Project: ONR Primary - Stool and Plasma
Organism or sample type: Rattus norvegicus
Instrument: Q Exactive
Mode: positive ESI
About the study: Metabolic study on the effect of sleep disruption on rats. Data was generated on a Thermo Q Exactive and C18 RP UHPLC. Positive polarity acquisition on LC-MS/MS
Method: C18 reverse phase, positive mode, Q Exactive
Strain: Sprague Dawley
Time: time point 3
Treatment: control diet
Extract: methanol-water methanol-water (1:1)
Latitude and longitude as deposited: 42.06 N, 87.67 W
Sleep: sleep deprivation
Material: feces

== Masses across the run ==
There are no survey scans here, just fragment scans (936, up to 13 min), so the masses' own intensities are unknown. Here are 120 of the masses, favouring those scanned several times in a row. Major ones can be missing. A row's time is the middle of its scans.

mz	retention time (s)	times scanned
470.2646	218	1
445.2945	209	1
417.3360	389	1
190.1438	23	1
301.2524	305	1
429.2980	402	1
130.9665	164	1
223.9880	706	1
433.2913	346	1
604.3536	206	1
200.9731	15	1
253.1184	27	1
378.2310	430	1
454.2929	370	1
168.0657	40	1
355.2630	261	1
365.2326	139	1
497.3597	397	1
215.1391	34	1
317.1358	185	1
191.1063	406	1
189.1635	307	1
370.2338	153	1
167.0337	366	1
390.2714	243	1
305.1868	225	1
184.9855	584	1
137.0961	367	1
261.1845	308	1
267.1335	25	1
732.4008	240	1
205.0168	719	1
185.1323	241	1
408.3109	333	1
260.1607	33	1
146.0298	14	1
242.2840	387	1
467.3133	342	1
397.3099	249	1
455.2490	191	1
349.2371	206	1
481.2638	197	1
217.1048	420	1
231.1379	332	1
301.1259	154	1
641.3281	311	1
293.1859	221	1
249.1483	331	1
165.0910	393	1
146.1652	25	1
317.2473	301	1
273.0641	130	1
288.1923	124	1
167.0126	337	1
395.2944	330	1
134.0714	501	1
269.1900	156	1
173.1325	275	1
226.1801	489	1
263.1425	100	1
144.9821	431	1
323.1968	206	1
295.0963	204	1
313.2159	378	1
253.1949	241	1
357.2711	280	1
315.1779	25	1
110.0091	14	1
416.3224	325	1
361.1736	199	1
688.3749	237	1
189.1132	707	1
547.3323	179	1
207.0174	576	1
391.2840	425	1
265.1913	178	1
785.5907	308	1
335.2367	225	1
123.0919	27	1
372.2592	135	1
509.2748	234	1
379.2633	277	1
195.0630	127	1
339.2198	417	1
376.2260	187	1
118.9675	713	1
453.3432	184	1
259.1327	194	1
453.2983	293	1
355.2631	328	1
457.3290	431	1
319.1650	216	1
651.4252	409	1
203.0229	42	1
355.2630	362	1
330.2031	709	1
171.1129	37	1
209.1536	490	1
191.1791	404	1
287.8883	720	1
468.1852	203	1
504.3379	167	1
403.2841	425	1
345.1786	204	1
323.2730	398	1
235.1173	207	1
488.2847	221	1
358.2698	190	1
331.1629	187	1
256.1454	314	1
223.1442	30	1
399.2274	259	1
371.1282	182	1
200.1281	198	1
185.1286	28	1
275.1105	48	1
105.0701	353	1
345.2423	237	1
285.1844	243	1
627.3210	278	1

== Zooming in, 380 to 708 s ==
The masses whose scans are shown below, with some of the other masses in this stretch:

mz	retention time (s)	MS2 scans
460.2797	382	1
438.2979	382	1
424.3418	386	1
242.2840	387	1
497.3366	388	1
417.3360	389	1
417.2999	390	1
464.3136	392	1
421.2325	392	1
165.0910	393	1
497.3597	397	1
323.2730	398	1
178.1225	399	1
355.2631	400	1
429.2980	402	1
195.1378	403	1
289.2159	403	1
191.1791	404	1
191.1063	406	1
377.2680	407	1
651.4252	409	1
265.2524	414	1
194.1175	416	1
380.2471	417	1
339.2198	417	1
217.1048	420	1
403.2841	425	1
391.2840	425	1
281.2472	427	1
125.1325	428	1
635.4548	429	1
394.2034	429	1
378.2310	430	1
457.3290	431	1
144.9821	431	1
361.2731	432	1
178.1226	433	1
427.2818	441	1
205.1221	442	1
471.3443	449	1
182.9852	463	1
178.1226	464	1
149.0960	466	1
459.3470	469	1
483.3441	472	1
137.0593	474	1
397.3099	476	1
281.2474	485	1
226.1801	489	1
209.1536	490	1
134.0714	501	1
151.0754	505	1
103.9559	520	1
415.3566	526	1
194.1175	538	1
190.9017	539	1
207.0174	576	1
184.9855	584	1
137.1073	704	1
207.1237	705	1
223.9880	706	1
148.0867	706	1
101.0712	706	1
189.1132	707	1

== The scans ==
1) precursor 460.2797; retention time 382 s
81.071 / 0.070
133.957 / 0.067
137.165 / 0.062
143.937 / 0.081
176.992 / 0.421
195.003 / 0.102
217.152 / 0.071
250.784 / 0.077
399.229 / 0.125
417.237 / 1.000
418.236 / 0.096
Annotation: A weak lead: LPE O-16:1, C21H44NO6P, [M+Na]+. Estimated probability 0.53.
Fragment ions:
- 81.071 = C6H9+
- 176.992 = C3H7NaO5P+
- 195.003 = C3H9NaO6P+
- 399.229 = C19H37NaO5P+ (loss of C2H7NO)
- 417.237 = C19H39NaO6P+ (loss of C2H5N)

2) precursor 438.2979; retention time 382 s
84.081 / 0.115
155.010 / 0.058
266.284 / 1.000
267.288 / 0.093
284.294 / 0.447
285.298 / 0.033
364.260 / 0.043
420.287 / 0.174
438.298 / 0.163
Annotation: Comes out with scan 1, and together they fit one molecule, C21H44NO6P, as [M+Na]+ there and [M+H]+ here. LPE O-16:1, C21H44NO6P, [M+H]+ (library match).
Fragment ions:
- 84.081 = C5H10N+
- 155.010 = C3H8O5P+
- 266.284 = C18H36N+ (loss of C3H9O6P)
- 284.294 = C18H38NO+ (loss of C3H7O5P)
- 420.287 = C21H43NO5P+ (loss of H2O)
- 438.298 = C21H45NO6P+ (precursor)

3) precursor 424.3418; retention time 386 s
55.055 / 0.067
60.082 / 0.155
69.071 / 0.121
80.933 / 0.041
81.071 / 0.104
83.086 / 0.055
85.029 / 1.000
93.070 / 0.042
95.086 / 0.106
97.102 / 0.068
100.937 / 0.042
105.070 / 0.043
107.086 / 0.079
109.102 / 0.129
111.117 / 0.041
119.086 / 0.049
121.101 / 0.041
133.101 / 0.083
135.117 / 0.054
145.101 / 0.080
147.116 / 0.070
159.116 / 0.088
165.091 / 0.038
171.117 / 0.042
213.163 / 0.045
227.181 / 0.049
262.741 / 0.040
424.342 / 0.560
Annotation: The ion is C25H46NO4+. Estimated probability 1.00.
Fragment ions:
- 55.055 = C4H7+
- 60.082 = C3H10N+
- 69.071 = C5H9+
- 81.071 = C6H9+
- 83.086 = C6H11+
- 85.029 = C4H5O2+
- 93.070 = C7H9+
- 95.086 = C7H11+
- 97.102 = C7H13+
- 105.070 = C8H9+
- 107.086 = C8H11+
- 109.102 = C8H13+
- 111.117 = C8H15+
- 119.086 = C9H11+
- 121.101 = C9H13+
- 133.101 = C10H13+
- 135.117 = C10H15+
- 145.101 = C11H13+
- 147.116 = C11H15+
- 159.116 = C12H15+
- 171.117 = C13H15+
- 213.163 = C16H21+
- 227.181 = C17H23+
- 424.342 = C25H46NO4+ (precursor)

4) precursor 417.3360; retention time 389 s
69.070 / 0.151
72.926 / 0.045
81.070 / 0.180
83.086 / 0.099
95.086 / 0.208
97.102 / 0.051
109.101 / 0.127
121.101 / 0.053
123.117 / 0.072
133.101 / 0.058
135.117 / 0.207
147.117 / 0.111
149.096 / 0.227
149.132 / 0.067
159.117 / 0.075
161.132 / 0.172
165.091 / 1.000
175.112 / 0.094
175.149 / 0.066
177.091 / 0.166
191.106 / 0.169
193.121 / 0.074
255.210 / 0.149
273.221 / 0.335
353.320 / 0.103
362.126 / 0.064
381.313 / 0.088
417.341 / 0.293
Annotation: The ion is C27H45O3+. Estimated probability 0.99.
Fragment ions:
- 69.070 = C5H9+
- 81.070 = C6H9+
- 83.086 = C6H11+
- 95.086 = C7H11+
- 97.102 = C7H13+
- 109.101 = C8H13+
- 121.101 = C9H13+
- 123.117 = C9H15+
- 133.101 = C10H13+
- 135.117 = C10H15+
- 147.117 = C11H15+
- 149.096 = C10H13O+
- 149.132 = C11H17+
- 159.117 = C12H15+
- 161.132 = C12H17+
- 165.091 = C10H13O2+
- 175.112 = C12H15O+
- 175.149 = C13H19+
- 177.091 = C11H13O2+
- 191.106 = C12H15O2+
- 273.221 = C19H29O+ (loss of C8H16O2)
- 353.320 = C26H41+ (loss of CH2O2 + H2O)
- 417.341 = C27H45O3+ (precursor)

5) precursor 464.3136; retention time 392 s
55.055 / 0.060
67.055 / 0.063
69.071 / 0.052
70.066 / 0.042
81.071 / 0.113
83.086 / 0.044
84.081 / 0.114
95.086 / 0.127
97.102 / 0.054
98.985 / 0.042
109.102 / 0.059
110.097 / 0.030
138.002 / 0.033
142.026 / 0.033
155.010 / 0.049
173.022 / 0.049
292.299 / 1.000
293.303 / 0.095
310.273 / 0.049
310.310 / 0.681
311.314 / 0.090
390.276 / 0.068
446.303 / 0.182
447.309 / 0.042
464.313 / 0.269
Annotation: Likely formula C23H46NO6P ([M+H]+, ion C23H47NO6P+). Estimated probability 0.98.
Possible structures for C23H46NO6P [M+H]+ (probability):
- CCCCCC=CCC=CCCCCCCCCNCCOP(=O)(O)OCC(O)CO (in silico), p=0.13
- something else, p=0.87
Fragment ions:
- 55.055 = C4H7+
- 67.055 = C5H7+
- 69.071 = C5H9+
- 70.066 = C4H8N+
- 81.071 = C6H9+
- 83.086 = C6H11+
- 84.081 = C5H10N+
- 95.086 = C7H11+
- 97.102 = C7H13+
- 98.985 = H4O4P+
- 109.102 = C8H13+
- 155.010 = C3H8O5P+
- 173.022 = C3H10O6P+
- 292.299 = C20H38N+ (loss of C3H9O6P)
- 310.310 = C20H40NO+ (loss of C3H7O5P)
- 446.303 = C23H45NO5P+ (loss of H2O)
- 464.313 = C23H47NO6P+ (precursor)

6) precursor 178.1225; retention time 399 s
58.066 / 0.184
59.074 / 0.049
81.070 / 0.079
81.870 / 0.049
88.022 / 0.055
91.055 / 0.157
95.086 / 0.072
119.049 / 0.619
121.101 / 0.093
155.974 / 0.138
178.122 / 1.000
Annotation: The ion is C11H16NO+. Estimated probability 1.00.
Possible structures for C11H16NO [M]+ (probability):
- (3-formylphenyl)methyl-trimethylazanium, C[N+](C)(C)Cc1cccc(C=O)c1, p=0.34
- (2-formylphenyl)methyl-trimethylazanium, C[N+](C)(C)Cc1ccccc1C=O, p=0.27
- trimethyl(phenacyl)azanium, C[N+](C)(C)CC(=O)c1ccccc1, p=0.16
- (4-formylphenyl)methyl-trimethylazanium, C[N+](C)(C)Cc1ccc(C=O)cc1, p=0.04
- something else, p=0.19
Fragment ions:
- 58.066 = C3H8N+ (loss of C8H8O)
- 81.070 = C6H9+ (loss of C5H7NO)
- 91.055 = C7H7+ (loss of C4H9NO)
- 95.086 = C7H11+ (loss of C4H5NO)
- 119.049 = C8H7O+ (loss of C3H9N)
- 121.101 = C9H13+ (loss of C2H3NO)
- 178.122 = C11H16NO+ (precursor)

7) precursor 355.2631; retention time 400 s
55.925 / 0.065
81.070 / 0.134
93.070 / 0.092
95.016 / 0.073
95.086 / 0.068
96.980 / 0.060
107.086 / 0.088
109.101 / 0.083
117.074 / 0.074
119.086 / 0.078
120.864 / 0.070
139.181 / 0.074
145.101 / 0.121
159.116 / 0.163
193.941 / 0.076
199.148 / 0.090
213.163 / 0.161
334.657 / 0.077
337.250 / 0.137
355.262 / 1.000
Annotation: The ion is C24H35O2+. Estimated probability 0.92.
Fragment ions:
- 81.070 = C6H9+
- 93.070 = C7H9+
- 95.086 = C7H11+
- 107.086 = C8H11+
- 109.101 = C8H13+
- 119.086 = C9H11+
- 145.101 = C11H13+
- 159.116 = C12H15+ (loss of C12H20O2)
- 199.148 = C15H19+ (loss of C9H16O2)
- 355.262 = C24H35O2+ (precursor)

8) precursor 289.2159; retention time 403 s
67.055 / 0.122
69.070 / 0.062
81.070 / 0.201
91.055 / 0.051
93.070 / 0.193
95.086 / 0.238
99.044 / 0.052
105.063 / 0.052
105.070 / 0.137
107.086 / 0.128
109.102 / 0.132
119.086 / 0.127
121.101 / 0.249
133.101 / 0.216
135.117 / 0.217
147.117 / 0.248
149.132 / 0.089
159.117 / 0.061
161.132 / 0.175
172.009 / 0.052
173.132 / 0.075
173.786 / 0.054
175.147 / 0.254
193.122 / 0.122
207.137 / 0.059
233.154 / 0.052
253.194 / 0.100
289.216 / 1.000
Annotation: The ion is C19H29O2+. Estimated probability 1.00.
Fragment ions:
- 67.055 = C5H7+
- 69.070 = C5H9+
- 81.070 = C6H9+
- 91.055 = C7H7+ (loss of C12H22O2)
- 93.070 = C7H9+ (loss of C12H20O2)
- 95.086 = C7H11+ (loss of C12H18O2)
- 99.044 = C5H7O2+ (loss of C14H22)
- 105.070 = C8H9+ (loss of C11H20O2)
- 107.086 = C8H11+ (loss of C11H18O2)
- 109.102 = C8H13+ (loss of C11H16O2)
- 119.086 = C9H11+ (loss of C10H18O2)
- 121.101 = C9H13+ (loss of C10H16O2)
- 133.101 = C10H13+ (loss of C9H16O2)
- 135.117 = C10H15+ (loss of C9H14O2)
- 147.117 = C11H15+ (loss of C8H14O2)
- 149.132 = C11H17+ (loss of C8H12O2)
- 159.117 = C12H15+ (loss of C7H14O2)
- 161.132 = C12H17+ (loss of C7H12O2)
- 193.122 = C12H17O2+ (loss of C7H12)
- 233.154 = C15H21O2+ (loss of C4H8)
- 289.216 = C19H29O2+ (precursor)

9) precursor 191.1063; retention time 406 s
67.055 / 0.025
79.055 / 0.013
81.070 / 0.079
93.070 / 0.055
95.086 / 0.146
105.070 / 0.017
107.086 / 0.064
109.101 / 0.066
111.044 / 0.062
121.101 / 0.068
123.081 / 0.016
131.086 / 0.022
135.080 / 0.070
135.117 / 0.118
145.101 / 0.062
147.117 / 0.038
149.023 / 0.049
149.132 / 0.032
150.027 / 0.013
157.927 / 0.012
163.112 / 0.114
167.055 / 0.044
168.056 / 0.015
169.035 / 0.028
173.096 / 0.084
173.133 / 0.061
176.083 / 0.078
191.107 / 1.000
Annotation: The ion is C12H15O2+. Estimated probability 1.00.
Fragment ions:
- 67.055 = C5H7+ (loss of C7H8O2)
- 79.055 = C6H7+ (loss of C6H8O2)
- 81.070 = C6H9+ (loss of C6H6O2)
- 93.070 = C7H9+ (loss of C5H6O2)
- 95.086 = C7H11+ (loss of C5H4O2)
- 105.070 = C8H9+ (loss of C4H6O2)
- 107.086 = C8H11+ (loss of C4H4O2)
- 109.101 = C8H13+ (loss of C4H2O2)
- 111.044 = C6H7O2+ (loss of C6H8)
- 121.101 = C9H13+ (loss of C3H2O2)
- 123.081 = C8H11O+ (loss of C4H4O)
- 131.086 = C10H11+ (loss of C2H4O2)
- 135.080 = C9H11O+ (loss of C3H4O)
- 135.117 = C10H15+ (loss of C2O2)
- 145.101 = C11H13+ (loss of CH2O2)
- 147.117 = C11H15+ (loss of CO2)
- 163.112 = C11H15O+ (loss of CO)
- 173.096 = C12H13O+ (loss of H2O)
- 176.083 = C11H12O2+•
- 191.107 = C12H15O2+ (precursor)

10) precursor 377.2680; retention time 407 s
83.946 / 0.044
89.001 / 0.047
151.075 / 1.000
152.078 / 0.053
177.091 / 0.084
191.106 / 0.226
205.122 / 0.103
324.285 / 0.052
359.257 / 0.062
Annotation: The ion is C23H37O4+. Estimated probability 0.96. Class: Benzopyrans.
Fragment ions:
- 151.075 = C9H11O2+
- 177.091 = C11H13O2+
- 191.106 = C12H15O2+ (loss of C11H22O2)
- 205.122 = C13H17O2+ (loss of C10H20O2)
- 359.257 = C23H35O3+ (loss of H2O)

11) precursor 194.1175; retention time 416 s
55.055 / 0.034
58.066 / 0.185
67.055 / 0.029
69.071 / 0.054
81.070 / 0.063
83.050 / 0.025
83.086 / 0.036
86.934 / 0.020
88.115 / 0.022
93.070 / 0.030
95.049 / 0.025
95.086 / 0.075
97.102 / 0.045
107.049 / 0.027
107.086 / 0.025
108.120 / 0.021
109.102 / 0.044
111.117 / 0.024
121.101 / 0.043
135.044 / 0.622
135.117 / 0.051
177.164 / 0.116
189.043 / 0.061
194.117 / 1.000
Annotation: The ion is C11H16NO2+. Estimated probability 1.00.
Fragment ions:
- 55.055 = C4H7+ (loss of C7H9NO2)
- 58.066 = C3H8N+ (loss of C8H8O2)
- 67.055 = C5H7+ (loss of C6H9NO2)
- 69.071 = C5H9+ (loss of C6H7NO2)
- 81.070 = C6H9+ (loss of C5H7NO2)
- 83.050 = C5H7O+ (loss of C6H9NO)
- 83.086 = C6H11+ (loss of C5H5NO2)
- 93.070 = C7H9+ (loss of C4H7NO2)
- 95.049 = C6H7O+ (loss of C5H9NO)
- 95.086 = C7H11+ (loss of C4H5NO2)
- 97.102 = C7H13+ (loss of C4H3NO2)
- 107.049 = C7H7O+ (loss of C4H9NO)
- 107.086 = C8H11+ (loss of C3H5NO2)
- 109.102 = C8H13+ (loss of C3H3NO2)
- 121.101 = C9H13+ (loss of C2H3NO2)
- 135.044 = C8H7O2+ (loss of C3H9N)
- 135.117 = C10H15+ (loss of CHNO2)
- 194.117 = C11H16NO2+ (precursor)

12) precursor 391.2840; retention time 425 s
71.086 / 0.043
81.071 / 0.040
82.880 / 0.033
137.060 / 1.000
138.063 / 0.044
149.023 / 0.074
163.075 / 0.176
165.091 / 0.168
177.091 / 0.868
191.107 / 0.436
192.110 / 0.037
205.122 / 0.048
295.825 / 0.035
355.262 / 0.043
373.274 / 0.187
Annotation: The ion is C24H39O4+. Estimated probability 0.99.
Fragment ions:
- 71.086 = C5H11+
- 81.071 = C6H9+
- 137.060 = C8H9O2+
- 149.023 = C8H5O3+
- 163.075 = C10H11O2+
- 165.091 = C10H13O2+
- 177.091 = C11H13O2+
- 191.107 = C12H15O2+
- 205.122 = C13H17O2+ (loss of C11H22O2)
- 355.262 = C24H35O2+ (loss of 2 H2O)
- 373.274 = C24H37O3+ (loss of H2O)

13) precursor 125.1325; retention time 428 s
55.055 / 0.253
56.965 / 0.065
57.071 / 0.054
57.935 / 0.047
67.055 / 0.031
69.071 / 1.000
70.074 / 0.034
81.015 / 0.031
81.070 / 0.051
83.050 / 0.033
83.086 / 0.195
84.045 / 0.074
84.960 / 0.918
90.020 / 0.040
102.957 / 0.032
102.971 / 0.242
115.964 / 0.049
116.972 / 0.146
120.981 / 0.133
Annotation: The ion is C9H17+. Estimated probability 0.99.
Fragment ions:
- 55.055 = C4H7+ (loss of C5H10)
- 57.071 = C4H9+ (loss of C5H8)
- 69.071 = C5H9+ (loss of C4H8)
- 81.070 = C6H9+ (loss of C3H8)
- 83.086 = C6H11+ (loss of C3H6)

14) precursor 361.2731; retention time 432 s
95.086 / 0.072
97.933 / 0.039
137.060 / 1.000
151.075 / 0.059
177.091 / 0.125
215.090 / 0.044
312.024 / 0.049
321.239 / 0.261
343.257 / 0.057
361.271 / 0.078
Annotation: Likely formula C23H36O3 ([M+H]+, ion C23H37O3+). Estimated probability 0.73.
Possible structures for C23H36O3 [M+H]+ (probability):
- [12]-Shogaol, CCCCCCCCCCCC=CC(=O)CCc1ccc(O)c(OC)c1, p=0.20
- 1-(4-hydroxy-3-methoxyphenyl)hexadec-3-en-5-one, CCCCCCCCCCCC(=O)C=CCCc1ccc(O)c(OC)c1, p=0.04
- something else, p=0.76
Fragment ions:
- 95.086 = C7H11+
- 137.060 = C8H9O2+
- 151.075 = C9H11O2+
- 177.091 = C11H13O2+ (loss of C12H24O)
- 361.271 = C23H37O3+ (precursor)

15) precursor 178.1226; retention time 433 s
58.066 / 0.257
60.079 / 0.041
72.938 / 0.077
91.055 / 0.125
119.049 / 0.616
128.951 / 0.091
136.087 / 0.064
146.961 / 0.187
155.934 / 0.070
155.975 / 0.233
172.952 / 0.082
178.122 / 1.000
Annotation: The ion is C11H16NO+. Estimated probability 1.00.
Possible structures for C11H16NO [M]+ (probability):
- (2-formylphenyl)methyl-trimethylazanium, C[N+](C)(C)Cc1ccccc1C=O, p=0.28
- trimethyl(phenacyl)azanium, C[N+](C)(C)CC(=O)c1ccccc1, p=0.17
- (3-formylphenyl)methyl-trimethylazanium, C[N+](C)(C)Cc1cccc(C=O)c1, p=0.11
- (4-formylphenyl)methyl-trimethylazanium, C[N+](C)(C)Cc1ccc(C=O)cc1, p=0.07
- something else, p=0.37
Fragment ions:
- 58.066 = C3H8N+ (loss of C8H8O)
- 91.055 = C7H7+ (loss of C4H9NO)
- 119.049 = C8H7O+ (loss of C3H9N)
- 178.122 = C11H16NO+ (precursor)

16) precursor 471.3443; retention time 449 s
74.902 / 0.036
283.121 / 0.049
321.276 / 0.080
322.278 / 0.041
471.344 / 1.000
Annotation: Best ion formula, uncertain: C28H48NaO4+.

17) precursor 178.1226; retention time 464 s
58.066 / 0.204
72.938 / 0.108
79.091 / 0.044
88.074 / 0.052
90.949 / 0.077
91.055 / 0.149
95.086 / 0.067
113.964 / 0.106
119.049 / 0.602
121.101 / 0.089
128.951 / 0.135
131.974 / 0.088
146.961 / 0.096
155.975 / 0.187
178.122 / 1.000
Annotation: The ion is C11H16NO+. Estimated probability 1.00.
Possible structures for C11H16NO [M]+ (probability):
- (2-formylphenyl)methyl-trimethylazanium, C[N+](C)(C)Cc1ccccc1C=O, p=0.28
- trimethyl(phenacyl)azanium, C[N+](C)(C)CC(=O)c1ccccc1, p=0.17
- (3-formylphenyl)methyl-trimethylazanium, C[N+](C)(C)Cc1cccc(C=O)c1, p=0.11
- (4-formylphenyl)methyl-trimethylazanium, C[N+](C)(C)Cc1ccc(C=O)cc1, p=0.07
- something else, p=0.37
Fragment ions:
- 58.066 = C3H8N+ (loss of C8H8O)
- 91.055 = C7H7+ (loss of C4H9NO)
- 95.086 = C7H11+ (loss of C4H5NO)
- 119.049 = C8H7O+ (loss of C3H9N)
- 121.101 = C9H13+ (loss of C2H3NO)
- 178.122 = C11H16NO+ (precursor)

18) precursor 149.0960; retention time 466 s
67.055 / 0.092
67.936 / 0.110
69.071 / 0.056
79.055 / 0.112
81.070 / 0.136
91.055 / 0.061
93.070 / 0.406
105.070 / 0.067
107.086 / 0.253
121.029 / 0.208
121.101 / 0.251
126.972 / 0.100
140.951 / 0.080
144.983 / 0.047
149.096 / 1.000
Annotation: The ion is C10H13O+. Estimated probability 1.00.
Fragment ions:
- 67.055 = C5H7+ (loss of C5H6O)
- 69.071 = C5H9+ (loss of C5H4O)
- 79.055 = C6H7+ (loss of C4H6O)
- 81.070 = C6H9+ (loss of C4H4O)
- 91.055 = C7H7+ (loss of C3H6O)
- 93.070 = C7H9+ (loss of C3H4O)
- 105.070 = C8H9+ (loss of C2H4O)
- 107.086 = C8H11+ (loss of C2H2O)
- 121.101 = C9H13+ (loss of CO)
- 149.096 = C10H13O+ (precursor)

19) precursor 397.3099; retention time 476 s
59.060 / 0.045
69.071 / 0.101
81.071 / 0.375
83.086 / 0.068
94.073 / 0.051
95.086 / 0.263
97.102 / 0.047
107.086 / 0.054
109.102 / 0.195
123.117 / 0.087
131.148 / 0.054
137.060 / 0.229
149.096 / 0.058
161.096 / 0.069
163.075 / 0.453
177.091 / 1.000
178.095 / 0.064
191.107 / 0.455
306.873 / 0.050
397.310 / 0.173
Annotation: The ion is C27H41O2+. Estimated probability 1.00.
Fragment ions:
- 69.071 = C5H9+
- 81.071 = C6H9+
- 83.086 = C6H11+
- 95.086 = C7H11+
- 97.102 = C7H13+
- 107.086 = C8H11+
- 109.102 = C8H13+
- 123.117 = C9H15+
- 137.060 = C8H9O2+
- 149.096 = C10H13O+
- 161.096 = C11H13O+
- 163.075 = C10H11O2+
- 177.091 = C11H13O2+
- 191.107 = C12H15O2+
- 397.310 = C27H41O2+ (precursor)

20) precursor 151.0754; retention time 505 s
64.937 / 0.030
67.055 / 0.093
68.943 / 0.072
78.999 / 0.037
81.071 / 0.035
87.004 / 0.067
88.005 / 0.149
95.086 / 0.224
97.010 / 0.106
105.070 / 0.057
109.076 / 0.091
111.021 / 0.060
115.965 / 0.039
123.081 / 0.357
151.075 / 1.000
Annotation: The ion is C9H11O2+. A better scan would help confirm this. Estimated probability 0.97.
Fragment ions:
- 67.055 = C5H7+ (loss of C4H4O2)
- 81.071 = C6H9+ (loss of C3H2O2)
- 95.086 = C7H11+ (loss of C2O2)
- 105.070 = C8H9+ (loss of CH2O2)
- 123.081 = C8H11O+ (loss of CO)
- 151.075 = C9H11O2+ (precursor)

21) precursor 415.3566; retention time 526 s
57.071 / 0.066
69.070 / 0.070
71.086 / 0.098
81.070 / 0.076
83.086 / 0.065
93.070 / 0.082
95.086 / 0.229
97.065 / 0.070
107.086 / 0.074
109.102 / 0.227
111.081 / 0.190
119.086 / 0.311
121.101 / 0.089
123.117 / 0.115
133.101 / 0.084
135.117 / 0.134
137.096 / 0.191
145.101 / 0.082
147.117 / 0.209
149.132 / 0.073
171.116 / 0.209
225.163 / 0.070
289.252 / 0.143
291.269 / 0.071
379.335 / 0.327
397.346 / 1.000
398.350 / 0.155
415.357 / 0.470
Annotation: Likely formula C28H46O2 ([M+H]+, ion C28H47O2+). Estimated probability 0.88. Class: Steroids and steroid derivatives.
Fragment ions:
- 57.071 = C4H9+
- 69.070 = C5H9+
- 71.086 = C5H11+
- 81.070 = C6H9+
- 83.086 = C6H11+
- 93.070 = C7H9+
- 95.086 = C7H11+
- 97.065 = C6H9O+
- 107.086 = C8H11+
- 109.102 = C8H13+
- 111.081 = C7H11O+
- 119.086 = C9H11+
- 121.101 = C9H13+
- 123.117 = C9H15+
- 133.101 = C10H13+
- 135.117 = C10H15+
- 137.096 = C9H13O+
- 145.101 = C11H13+
- 147.117 = C11H15+
- 149.132 = C11H17+
- 171.116 = C13H15+
- 225.163 = C17H21+
- 291.269 = C20H35O+ (loss of C8H12O)
- 379.335 = C28H43+ (loss of 2 H2O)
- 397.346 = C28H45O+ (loss of H2O)
- 415.357 = C28H47O2+ (precursor)

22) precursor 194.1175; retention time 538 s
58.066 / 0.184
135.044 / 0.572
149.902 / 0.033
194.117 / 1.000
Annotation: Likely formula C11H15NO2 ([M+H]+, ion C11H16NO2+). Estimated probability 0.92.
Possible structures for C11H15NO2 [M+H]+ (probability):
- 1,3-Benzodioxolylbutanamine, CCC(N)Cc1ccc2c(c1)OCO2, p=0.24
- 3-[[ethyl(methyl)amino]methyl]benzoic acid, CCN(C)Cc1cccc(C(=O)O)c1, p=0.06
- CNC(C)Cc1cccc(C(=O)O)c1 (in silico), p=0.03
- something else, p=0.67
Fragment ions:
- 58.066 = C3H8N+ (loss of C8H8O2)
- 135.044 = C8H7O2+ (loss of C3H9N)
- 194.117 = C11H16NO2+ (precursor)

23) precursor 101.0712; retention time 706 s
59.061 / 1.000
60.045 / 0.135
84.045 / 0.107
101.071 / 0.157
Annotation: Likely formula C4H8N2O ([M+H]+, ion C4H9N2O+). Estimated probability 0.91.
Fragment ions:
- 59.061 = C2H7N2+ (loss of C2H2O)
- 60.045 = C2H6NO+ (loss of C2H3N)
- 84.045 = C4H6NO+ (loss of NH3)
- 101.071 = C4H9N2O+ (precursor)

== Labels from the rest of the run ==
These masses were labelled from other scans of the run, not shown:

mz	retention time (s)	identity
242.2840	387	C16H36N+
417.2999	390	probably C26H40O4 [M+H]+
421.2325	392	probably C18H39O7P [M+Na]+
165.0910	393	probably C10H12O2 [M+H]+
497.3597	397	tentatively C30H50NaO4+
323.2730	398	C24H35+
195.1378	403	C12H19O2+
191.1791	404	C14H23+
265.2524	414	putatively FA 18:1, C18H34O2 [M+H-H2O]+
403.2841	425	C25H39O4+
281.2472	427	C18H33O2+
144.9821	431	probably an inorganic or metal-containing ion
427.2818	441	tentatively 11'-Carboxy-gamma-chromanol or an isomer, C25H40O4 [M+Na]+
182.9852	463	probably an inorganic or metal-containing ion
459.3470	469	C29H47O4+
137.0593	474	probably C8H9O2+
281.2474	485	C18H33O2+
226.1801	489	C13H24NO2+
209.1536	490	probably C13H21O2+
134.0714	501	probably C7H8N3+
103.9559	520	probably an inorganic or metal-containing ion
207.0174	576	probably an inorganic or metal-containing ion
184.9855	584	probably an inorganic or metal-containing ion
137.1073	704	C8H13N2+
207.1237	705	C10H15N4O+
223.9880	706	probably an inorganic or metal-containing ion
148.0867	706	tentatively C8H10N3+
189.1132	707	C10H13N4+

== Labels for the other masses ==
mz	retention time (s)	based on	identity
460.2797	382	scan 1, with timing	probably [M+Na]+ of the molecule that gives 438.2979 (putatively LPE O-16:1)
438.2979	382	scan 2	putatively LPE O-16:1, C21H44NO6P [M+H]+
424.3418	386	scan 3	C25H46NO4+
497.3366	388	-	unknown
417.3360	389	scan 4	C27H45O3+
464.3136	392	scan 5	probably C23H46NO6P [M+H]+
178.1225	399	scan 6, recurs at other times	C11H16NO+ (perhaps background, or a peak's tail)
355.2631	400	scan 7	C24H35O2+
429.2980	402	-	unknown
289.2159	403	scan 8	C19H29O2+
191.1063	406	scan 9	C12H15O2+
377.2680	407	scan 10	C23H37O4+
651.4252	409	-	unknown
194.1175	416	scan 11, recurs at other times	C11H16NO2+ (perhaps background, or a peak's tail)
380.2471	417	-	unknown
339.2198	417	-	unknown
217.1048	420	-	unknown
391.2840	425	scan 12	C24H39O4+
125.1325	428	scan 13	C9H17+
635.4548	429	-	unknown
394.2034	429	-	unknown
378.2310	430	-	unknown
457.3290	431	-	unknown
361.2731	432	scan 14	probably C23H36O3 [M+H]+
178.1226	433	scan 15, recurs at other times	C11H16NO+ (perhaps background, or a peak's tail)
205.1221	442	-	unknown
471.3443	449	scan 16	tentatively C28H48NaO4+
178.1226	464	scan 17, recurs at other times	C11H16NO+ (perhaps background, or a peak's tail)
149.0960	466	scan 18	C10H13O+
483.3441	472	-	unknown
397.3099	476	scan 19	C27H41O2+
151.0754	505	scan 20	probably C9H11O2+
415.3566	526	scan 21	probably C28H46O2 [M+H]+
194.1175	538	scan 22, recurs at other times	probably C11H15NO2 [M+H]+ (perhaps background, or a peak's tail)
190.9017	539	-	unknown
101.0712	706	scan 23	probably C4H8N2O [M+H]+

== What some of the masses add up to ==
- At 382 s, 2 masses probably come from one molecule, putatively LPE O-16:1 (C21H44NO6P): 438.2979 [M+H]+ and 460.2797 [M+Na]+.